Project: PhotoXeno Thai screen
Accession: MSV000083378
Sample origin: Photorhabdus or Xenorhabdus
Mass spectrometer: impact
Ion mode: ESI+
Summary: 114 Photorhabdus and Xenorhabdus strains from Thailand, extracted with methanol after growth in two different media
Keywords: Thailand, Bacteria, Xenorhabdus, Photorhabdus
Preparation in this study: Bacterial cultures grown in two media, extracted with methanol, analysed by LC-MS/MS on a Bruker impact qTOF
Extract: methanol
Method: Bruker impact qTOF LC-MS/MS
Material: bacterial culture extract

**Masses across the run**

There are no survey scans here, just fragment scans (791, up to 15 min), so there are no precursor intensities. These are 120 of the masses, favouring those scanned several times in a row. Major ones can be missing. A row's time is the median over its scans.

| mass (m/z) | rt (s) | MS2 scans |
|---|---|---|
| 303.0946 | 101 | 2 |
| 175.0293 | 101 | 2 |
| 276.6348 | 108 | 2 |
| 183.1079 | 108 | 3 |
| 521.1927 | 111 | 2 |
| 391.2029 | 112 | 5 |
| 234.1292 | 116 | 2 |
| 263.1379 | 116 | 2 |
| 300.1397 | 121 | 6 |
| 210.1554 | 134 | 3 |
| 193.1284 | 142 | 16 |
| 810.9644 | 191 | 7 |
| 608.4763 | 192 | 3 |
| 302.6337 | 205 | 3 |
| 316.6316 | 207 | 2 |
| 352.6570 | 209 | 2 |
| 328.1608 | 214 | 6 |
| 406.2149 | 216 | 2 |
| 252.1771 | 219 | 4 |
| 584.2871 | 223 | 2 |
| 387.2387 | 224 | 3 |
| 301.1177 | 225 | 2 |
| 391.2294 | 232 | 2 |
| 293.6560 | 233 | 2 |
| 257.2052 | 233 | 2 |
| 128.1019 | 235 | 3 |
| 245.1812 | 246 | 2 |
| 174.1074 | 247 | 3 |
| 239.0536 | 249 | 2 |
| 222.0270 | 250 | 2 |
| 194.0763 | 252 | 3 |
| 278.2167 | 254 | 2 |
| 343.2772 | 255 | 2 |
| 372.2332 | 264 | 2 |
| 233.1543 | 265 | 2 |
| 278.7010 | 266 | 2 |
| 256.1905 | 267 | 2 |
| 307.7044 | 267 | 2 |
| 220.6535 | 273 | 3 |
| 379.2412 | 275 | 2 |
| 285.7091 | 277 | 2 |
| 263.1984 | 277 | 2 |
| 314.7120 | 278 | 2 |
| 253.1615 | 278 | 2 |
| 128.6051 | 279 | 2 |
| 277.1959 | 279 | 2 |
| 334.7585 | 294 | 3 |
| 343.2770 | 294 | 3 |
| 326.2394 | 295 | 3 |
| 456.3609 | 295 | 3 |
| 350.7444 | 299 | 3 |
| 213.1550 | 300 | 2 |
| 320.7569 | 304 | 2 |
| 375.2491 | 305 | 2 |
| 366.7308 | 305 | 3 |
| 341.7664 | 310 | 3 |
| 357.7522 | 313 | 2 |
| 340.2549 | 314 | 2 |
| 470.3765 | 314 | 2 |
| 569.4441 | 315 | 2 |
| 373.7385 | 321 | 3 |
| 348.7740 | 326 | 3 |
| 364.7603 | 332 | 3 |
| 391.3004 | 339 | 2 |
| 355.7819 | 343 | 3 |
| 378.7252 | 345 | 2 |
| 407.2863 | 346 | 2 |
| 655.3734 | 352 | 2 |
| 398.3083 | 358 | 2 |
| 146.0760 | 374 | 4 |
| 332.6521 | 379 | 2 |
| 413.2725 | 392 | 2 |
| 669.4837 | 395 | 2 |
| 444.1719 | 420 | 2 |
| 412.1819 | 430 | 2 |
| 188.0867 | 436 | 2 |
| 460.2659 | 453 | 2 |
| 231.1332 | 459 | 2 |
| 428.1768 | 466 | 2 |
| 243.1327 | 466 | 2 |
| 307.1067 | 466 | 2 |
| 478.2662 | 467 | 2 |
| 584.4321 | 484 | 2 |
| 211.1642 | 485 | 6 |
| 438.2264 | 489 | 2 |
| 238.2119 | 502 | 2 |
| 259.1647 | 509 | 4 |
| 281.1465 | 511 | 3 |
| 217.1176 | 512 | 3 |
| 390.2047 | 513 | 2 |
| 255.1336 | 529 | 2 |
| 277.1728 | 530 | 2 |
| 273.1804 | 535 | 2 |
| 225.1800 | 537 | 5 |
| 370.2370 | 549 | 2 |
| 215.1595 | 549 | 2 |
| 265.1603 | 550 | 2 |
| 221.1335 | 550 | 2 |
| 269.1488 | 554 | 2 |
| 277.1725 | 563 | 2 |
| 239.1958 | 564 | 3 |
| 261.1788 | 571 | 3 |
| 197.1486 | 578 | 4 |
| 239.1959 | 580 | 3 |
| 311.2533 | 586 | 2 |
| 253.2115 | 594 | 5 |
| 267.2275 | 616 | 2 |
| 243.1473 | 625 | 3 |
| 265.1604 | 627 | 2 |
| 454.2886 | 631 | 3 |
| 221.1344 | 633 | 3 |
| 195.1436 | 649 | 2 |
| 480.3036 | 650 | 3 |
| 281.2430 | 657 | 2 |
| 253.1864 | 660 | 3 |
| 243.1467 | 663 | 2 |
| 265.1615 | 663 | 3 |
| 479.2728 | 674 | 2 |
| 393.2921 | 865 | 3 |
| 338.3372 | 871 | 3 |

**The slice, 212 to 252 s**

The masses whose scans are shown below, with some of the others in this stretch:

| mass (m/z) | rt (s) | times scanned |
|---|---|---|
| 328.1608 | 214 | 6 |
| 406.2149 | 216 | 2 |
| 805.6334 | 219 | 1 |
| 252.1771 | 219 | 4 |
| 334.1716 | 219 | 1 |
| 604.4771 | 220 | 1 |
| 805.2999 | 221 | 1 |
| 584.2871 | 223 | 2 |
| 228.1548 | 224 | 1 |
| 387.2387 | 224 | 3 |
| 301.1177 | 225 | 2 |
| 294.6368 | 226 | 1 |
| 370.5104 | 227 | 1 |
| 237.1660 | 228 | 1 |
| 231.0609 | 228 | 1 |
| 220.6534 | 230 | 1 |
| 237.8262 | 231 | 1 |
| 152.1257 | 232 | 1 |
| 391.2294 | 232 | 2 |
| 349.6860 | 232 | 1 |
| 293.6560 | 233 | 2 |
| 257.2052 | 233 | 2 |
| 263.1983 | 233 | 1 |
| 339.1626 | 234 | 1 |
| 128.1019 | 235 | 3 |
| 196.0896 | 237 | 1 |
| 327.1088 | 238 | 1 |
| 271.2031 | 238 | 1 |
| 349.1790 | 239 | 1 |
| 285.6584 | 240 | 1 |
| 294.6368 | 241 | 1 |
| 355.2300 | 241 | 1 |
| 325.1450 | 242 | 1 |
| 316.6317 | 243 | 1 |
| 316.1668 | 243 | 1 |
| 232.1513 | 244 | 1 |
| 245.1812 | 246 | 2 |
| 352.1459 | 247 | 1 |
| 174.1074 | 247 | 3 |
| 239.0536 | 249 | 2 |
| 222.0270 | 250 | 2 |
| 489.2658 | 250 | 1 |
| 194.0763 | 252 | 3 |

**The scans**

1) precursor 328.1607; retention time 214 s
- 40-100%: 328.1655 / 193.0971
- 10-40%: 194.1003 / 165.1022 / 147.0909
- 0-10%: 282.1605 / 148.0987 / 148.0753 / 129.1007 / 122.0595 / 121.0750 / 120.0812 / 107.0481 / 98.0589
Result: No confident formula. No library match.

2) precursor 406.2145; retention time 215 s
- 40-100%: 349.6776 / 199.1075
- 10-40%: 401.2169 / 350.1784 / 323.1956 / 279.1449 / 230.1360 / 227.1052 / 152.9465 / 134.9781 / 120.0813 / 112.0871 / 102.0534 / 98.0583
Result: By mass alone: 102.0534 C4H8NO2+. No confident formula. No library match.

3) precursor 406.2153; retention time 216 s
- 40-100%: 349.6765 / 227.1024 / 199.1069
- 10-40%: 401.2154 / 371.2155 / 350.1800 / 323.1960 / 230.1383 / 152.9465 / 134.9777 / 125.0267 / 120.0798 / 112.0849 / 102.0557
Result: By mass alone: 102.0557 C4H8NO2+. No confident formula. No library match.

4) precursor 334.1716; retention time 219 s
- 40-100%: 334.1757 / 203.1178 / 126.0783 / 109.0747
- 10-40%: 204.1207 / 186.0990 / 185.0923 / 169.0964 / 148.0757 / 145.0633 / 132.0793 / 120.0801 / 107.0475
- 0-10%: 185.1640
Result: Tentative formulas, best first: C17H24N3O4+, score 0.08. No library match.

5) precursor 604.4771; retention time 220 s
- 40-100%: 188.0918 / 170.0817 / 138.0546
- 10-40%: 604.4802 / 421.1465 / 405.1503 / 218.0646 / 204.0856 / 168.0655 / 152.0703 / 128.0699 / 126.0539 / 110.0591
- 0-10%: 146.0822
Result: Tentative formulas, best first: C33H66NO8+, score 0.38. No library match.

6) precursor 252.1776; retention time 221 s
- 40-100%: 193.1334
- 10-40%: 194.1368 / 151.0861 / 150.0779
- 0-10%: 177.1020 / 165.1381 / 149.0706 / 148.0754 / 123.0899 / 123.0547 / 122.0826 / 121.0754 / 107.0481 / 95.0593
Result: Ion formula probably C12H22N5O+. A better scan would help confirm this. Estimated probability 0.66.
Structure candidates for C12H21N5O [M+H]+, most likely first: CC(C)C1C(=O)C(CCCNC(=N)N)=NC=C1N (0.13); CCC(C)c1ncc(CCCNC(=N)N)[nH]c1=O (in silico) (0.05); Arglecin, CC(C)Cc1ncc(CCCNC(=N)N)[nH]c1=O (0.04); something else (0.78)
Peak formulas, by exact mass: 107.0481: C7H7O+; 121.0754: C7H9N2+; 123.0899: C7H11N2+; 149.0706: C8H9N2O+; 151.0861: C8H11N2O+; 177.1020: C10H13N2O+; 193.1334: C11H17N2O+

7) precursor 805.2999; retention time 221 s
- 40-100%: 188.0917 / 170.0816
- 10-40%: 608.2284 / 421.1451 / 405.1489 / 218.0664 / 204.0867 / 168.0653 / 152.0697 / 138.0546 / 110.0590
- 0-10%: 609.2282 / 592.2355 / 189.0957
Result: Ion formula probably C31H53N2O22+. Estimated probability 0.69.
Peak formulas, by exact mass: 110.0590: C6H8NO+; 138.0546: C7H8NO2+; 152.0697: C8H10NO2+; 168.0653: C8H10NO3+; 170.0816: C8H12NO3+; 188.0917: C8H14NO4+; 204.0867: C8H14NO5+; 218.0664: C8H12NO6+; 608.2284: C29H38NO13+

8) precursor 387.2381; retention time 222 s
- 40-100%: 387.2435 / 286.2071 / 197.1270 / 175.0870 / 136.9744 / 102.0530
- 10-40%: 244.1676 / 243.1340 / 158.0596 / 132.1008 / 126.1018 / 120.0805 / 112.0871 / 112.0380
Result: By mass alone: 102.0530 C4H8NO2+. No confident formula. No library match.

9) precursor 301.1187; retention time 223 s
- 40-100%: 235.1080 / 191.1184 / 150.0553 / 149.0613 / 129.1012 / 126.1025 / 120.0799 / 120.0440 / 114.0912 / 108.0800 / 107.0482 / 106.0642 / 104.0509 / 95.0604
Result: By mass alone: 95.0604 C5H7N2+. Tentative formulas, best first: C13H21N2O4S+, score 0.12. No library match.

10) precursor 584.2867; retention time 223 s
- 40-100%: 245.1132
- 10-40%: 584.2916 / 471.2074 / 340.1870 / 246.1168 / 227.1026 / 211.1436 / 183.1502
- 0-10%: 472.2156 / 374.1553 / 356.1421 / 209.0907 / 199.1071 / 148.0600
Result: Ion C26H42N5O10+, likely [M+H]+ of C26H41N5O10; structure open. Estimated probability 0.98.
Structure candidates for C26H41N5O10 [M+H]+, most likely first: CCC(C)C(N)C(=O)N1CCCC1C(=O)NC(CCC(=O)O)C(=O)N1CCCC1C(=O)NC(CCC(=O)O)C(=O)O (in silico) (0.10); CC(C)CC(N)C(=O)N1CCCC1C(=O)NC(CCC(=O)O)C(=O)N1CCCC1C(=O)NC(CCC(=O)O)C(=O)O (in silico) (0.04); something else (0.86)
Peak formulas, by exact mass: 183.1502: C10H19N2O+; 199.1071: C9H15N2O3+; 209.0907: C10H13N2O3+; 211.1436: C11H19N2O2+; 584.2916: C26H42N5O10+ precursor

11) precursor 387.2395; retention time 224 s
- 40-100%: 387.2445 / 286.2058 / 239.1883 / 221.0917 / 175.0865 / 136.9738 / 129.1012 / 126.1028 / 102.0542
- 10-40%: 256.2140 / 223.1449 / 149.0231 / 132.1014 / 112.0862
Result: By mass alone: 102.0542 C4H8NO2+. No confident formula. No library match.

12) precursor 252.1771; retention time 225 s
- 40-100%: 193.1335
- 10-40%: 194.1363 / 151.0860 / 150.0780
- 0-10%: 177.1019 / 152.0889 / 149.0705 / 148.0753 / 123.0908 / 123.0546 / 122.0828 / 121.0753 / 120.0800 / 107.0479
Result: Ion formula probably C12H22N5O+. A better scan would help confirm this. Estimated probability 0.54.
Structure candidates for C12H21N5O [M+H]+, most likely first: CC(C)C1C(=O)C(CCCNC(=N)N)=NC=C1N (0.10); CCC(C)c1ncc(CCCNC(=N)N)[nH]c1=O (in silico) (0.04); Arglecin, CC(C)Cc1ncc(CCCNC(=N)N)[nH]c1=O (0.03); something else (0.83)
Peak formulas, by exact mass: 107.0479: C7H7O+; 121.0753: C7H9N2+; 123.0546: C6H7N2O+; 123.0908: C7H11N2+; 149.0705: C8H9N2O+; 151.0860: C8H11N2O+; 177.1019: C10H13N2O+; 193.1335: C11H17N2O+

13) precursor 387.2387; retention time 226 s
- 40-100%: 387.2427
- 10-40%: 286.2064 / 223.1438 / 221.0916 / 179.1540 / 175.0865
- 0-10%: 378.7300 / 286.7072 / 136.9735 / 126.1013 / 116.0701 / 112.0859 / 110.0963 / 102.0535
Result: By mass alone: 116.0701 C5H10NO2+, 110.0963 C7H12N+, 102.0535 C4H8NO2+. Tentative formulas, best first: C18H35N4O3S+, score 0.27. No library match.

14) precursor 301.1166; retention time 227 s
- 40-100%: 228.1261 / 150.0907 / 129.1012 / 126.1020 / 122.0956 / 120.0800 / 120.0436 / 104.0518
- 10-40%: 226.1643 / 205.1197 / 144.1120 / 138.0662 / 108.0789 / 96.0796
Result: No confident formula. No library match.

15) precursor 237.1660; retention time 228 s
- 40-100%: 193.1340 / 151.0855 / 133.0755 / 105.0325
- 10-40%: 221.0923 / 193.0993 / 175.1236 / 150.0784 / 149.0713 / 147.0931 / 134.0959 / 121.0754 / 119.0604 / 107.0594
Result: No confident formula. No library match.

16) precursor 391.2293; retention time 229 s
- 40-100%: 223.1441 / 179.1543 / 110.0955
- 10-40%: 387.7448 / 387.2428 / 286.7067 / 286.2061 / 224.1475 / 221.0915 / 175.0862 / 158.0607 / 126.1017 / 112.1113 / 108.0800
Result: By mass alone: 112.1113 C7H14N+. No confident formula. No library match.

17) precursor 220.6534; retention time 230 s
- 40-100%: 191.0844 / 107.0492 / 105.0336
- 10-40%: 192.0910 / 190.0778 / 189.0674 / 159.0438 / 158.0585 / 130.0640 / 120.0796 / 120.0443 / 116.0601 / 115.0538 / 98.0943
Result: No confident formula. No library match.

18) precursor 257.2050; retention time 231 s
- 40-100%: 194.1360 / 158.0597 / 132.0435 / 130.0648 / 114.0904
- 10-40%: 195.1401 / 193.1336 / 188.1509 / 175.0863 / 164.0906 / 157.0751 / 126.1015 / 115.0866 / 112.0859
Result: No confident formula. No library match.

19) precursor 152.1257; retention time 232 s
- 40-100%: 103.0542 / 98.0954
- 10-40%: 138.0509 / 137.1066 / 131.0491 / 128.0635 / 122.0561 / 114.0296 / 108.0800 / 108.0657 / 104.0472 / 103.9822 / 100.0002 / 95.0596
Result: Neutral losses: 3 H2O to 98.0954. No confident formula. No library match.

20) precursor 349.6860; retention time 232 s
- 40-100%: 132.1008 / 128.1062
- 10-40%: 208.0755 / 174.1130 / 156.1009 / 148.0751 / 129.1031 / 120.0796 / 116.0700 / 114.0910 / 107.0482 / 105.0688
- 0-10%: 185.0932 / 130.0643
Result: By mass alone: 129.1031 C6H13N2O+, 116.0700 C5H10NO2+. No confident formula. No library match.

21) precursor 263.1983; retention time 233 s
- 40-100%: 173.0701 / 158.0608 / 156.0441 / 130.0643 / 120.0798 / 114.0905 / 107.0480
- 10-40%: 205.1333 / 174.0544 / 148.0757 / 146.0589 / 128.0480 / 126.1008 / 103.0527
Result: No confident formula. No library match.

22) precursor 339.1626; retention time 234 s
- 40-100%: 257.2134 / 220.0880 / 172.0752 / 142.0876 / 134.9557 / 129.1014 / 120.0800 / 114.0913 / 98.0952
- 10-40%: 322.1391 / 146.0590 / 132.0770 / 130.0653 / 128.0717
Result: Neutral losses: NH3 to 322.1391. By mass alone: 128.0717 C6H10NO2+, 98.0952 C6H12N+. No confident formula. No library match.

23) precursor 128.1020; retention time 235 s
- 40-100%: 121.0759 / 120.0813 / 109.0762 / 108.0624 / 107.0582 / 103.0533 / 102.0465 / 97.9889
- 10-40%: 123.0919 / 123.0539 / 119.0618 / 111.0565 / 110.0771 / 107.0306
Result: No confident formula. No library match.

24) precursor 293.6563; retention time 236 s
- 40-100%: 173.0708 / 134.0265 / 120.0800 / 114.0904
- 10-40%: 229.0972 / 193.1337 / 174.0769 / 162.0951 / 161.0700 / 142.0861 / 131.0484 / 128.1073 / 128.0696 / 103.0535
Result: No confident formula. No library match.

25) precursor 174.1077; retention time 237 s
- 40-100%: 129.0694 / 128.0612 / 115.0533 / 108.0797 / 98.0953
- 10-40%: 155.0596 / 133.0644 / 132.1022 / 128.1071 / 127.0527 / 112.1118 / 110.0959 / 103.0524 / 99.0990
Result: By mass alone: 112.1118 C7H14N+. No confident formula. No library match.

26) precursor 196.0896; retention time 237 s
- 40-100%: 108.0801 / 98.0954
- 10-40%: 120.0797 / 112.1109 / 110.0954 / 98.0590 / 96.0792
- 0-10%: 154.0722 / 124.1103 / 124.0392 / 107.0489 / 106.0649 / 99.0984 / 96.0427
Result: Tentative formulas, best first: C9H14N3S+, score 0.25. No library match.

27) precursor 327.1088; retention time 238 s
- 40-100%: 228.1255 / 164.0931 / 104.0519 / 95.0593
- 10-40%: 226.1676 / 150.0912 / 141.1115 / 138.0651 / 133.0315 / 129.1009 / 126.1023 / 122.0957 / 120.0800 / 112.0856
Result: No confident formula. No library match.

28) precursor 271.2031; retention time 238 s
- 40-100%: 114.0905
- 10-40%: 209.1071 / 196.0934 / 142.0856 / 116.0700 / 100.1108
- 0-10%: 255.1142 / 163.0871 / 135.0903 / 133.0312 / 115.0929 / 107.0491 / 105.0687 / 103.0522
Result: By mass alone: 116.0700 C5H10NO2+, 100.1108 C6H14N+. No confident formula. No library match.

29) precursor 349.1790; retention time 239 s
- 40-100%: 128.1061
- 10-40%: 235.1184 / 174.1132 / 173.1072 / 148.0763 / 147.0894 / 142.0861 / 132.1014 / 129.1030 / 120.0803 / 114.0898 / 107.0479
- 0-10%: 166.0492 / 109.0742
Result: No confident formula. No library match.

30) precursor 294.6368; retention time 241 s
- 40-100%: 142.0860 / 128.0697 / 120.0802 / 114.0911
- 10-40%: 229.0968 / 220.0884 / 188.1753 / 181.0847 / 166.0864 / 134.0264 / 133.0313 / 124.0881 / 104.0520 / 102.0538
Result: No confident formula. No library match.

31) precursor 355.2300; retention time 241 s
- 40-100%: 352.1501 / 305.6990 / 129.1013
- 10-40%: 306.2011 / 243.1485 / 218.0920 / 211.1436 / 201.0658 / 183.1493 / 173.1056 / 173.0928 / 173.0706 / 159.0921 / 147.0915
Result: Ion formula probably C17H31N4O4+. Another ion of the same compound would help confirm this. Estimated probability 0.67.
Peak formulas, by exact mass: 129.1013: C6H13N2O+; 147.0915: C9H11N2+; 159.0921: C10H11N2+; 173.0706: C10H9N2O+; 173.0928: C7H13N2O3+; 173.1056: C11H13N2+; 183.1493: C10H19N2O+; 211.1436: C11H19N2O2+; 243.1485: C15H19N2O+

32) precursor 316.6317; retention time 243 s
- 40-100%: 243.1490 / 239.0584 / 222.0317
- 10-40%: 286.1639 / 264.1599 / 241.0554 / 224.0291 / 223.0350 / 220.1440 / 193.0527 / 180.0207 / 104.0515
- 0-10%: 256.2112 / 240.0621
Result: No confident formula. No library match.

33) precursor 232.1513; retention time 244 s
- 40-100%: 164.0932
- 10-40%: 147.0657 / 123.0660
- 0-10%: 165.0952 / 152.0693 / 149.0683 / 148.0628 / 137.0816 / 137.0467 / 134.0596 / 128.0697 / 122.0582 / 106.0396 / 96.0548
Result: Ion C12H18N5+, likely [M+H]+ of C12H17N5; structure open. Estimated probability 0.79.
Peak formulas, by exact mass: 96.0548: C4H6N3+; 123.0660: C5H7N4+; 137.0816: C6H9N4+; 147.0657: C7H7N4+; 164.0932: C7H10N5+

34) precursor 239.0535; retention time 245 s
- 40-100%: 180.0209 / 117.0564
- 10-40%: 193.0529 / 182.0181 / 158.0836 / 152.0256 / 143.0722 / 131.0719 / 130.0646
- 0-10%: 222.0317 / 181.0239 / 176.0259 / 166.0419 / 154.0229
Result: Ion C11H12ClN2O2+, likely [M+H]+ of C11H11ClN2O2; structure open. Estimated probability 1.00.
Structure candidates for C11H11ClN2O2 [M+H]+, most likely first: NC(Cc1c[nH]c2cc(Cl)ccc12)C(=O)O (0.13); NC(Cc1c[nH]c2c(Cl)cccc12)C(=O)O (0.11); 2-amino-3-(4-chloro-1H-indol-3-yl)propanoic acid, NC(Cc1c[nH]c2cccc(Cl)c12)C(=O)O (0.05); something else (0.71)
Peak formulas, by exact mass: 130.0646: C9H8N+; 152.0256: C8H7ClN+; 166.0419: C9H9ClN+; 176.0259: C10H7ClN+; 180.0209: C9H7ClNO+; 193.0529: C10H10ClN2+; 222.0317: C11H9ClNO2+

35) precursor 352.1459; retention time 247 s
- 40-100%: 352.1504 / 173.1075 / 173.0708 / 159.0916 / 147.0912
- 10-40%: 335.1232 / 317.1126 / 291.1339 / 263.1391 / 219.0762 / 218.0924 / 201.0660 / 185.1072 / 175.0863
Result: Tentatively Cc1cc2nc(C(N)=O)c(=O)n(CC(O)C(O)C(O)CO)c2cc1C (C16H21N3O6, [M+H]+). Estimated probability 0.60.
Structure candidates for C16H21N3O6 [M+H]+, most likely first: Cc1cc2nc(C(N)=O)c(=O)n(CC(O)C(O)C(O)CO)c2cc1C (0.60); Cc1ccc2nc(C(N)=O)c(=O)n(CC(O)C(O)C(O)CO)c2c1C (0.08); something else (0.32)
Peak formulas, by exact mass: 147.0912: C9H11N2+; 159.0916: C10H11N2+; 173.0708: C10H9N2O+; 173.1075: C11H13N2+; 175.0863: C10H11N2O+; 185.1072: C12H13N2+; 201.0660: C11H9N2O2+; 218.0924: C11H12N3O2+; 219.0762: C11H11N2O3+; 263.1391: C14H19N2O3+; 291.1339: C15H19N2O4+; 317.1126: C16H17N2O5+; 335.1232: C16H19N2O6+; 352.1504: C16H22N3O6+ precursor

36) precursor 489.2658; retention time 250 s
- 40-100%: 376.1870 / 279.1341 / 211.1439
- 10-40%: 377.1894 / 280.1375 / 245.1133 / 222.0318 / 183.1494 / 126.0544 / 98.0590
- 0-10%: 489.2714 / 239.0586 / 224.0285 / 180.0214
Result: Ion C25H37N4O6+, likely [M+H]+ of C25H36N4O6; structure open. Estimated probability 0.98. Class: Polypeptides.
Structure candidates for C25H36N4O6 [M+H]+, most likely first: CCC(C)C(N)C(=O)N1CCCC1C(=O)N1CCCC1C(=O)NC(Cc1ccc(O)cc1)C(=O)O (in silico) (0.07); CC(C)CC(N)C(=O)N1CCCC1C(=O)N1CCCC1C(=O)NC(Cc1ccc(O)cc1)C(=O)O (in silico) (0.05); something else (0.88)
Peak formulas, by exact mass: 98.0590: C5H8NO+; 126.0544: C6H8NO2+; 183.1494: C10H19N2O+; 211.1439: C11H19N2O2+; 224.0285: C8H6N3O5+; 489.2714: C25H37N4O6+ precursor

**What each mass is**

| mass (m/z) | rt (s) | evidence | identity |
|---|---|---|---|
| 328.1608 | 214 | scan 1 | unlabelled |
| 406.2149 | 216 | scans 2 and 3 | unlabelled |
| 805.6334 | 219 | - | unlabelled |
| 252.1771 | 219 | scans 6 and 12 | tentatively C12H22N5O+ |
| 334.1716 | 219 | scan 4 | unlabelled |
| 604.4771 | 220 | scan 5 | unlabelled |
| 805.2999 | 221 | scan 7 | tentatively C31H53N2O22+ |
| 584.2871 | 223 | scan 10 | probably C26H41N5O10 [M+H]+ |
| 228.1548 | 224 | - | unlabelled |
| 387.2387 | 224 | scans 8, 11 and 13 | unlabelled |
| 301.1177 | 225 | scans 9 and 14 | unlabelled |
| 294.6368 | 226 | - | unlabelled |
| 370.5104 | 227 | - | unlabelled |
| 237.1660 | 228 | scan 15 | unlabelled |
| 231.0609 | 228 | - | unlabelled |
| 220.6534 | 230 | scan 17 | unlabelled |
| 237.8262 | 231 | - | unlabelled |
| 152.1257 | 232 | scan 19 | unlabelled |
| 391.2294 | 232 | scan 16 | unlabelled |
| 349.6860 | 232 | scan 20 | unlabelled |
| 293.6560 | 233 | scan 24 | unlabelled |
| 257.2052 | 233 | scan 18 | unlabelled |
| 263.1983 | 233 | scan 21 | unlabelled |
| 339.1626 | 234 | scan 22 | unlabelled |
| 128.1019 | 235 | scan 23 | unlabelled |
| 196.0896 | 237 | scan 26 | unlabelled |
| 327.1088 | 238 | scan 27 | unlabelled |
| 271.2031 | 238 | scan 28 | unlabelled |
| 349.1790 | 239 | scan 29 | unlabelled |
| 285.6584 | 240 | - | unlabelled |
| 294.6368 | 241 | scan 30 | unlabelled |
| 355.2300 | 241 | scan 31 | tentatively C17H31N4O4+ |
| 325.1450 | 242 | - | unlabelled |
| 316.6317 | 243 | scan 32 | unlabelled |
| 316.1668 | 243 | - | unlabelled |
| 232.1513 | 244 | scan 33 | probably C12H17N5 [M+H]+ |
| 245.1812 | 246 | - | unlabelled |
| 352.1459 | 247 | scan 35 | tentatively Cc1cc2nc(C(N)=O)c(=O)n(CC(O)C(O)C(O)CO)c2cc1C, C16H21N3O6 [M+H]+ |
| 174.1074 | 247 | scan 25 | unlabelled |
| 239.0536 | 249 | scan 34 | probably C11H11ClN2O2 [M+H]+ |
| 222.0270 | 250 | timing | probably [M+H-NH3]+ of the molecule that gives 239.0536 (C11H11ClN2O2) |
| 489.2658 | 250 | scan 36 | probably C25H36N4O6 [M+H]+ |
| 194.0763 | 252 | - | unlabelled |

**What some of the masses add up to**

- At 249 s, 2 masses probably come from one molecule, C11H11ClN2O2: 239.0536 [M+H]+ and 222.0270 [M+H-NH3]+.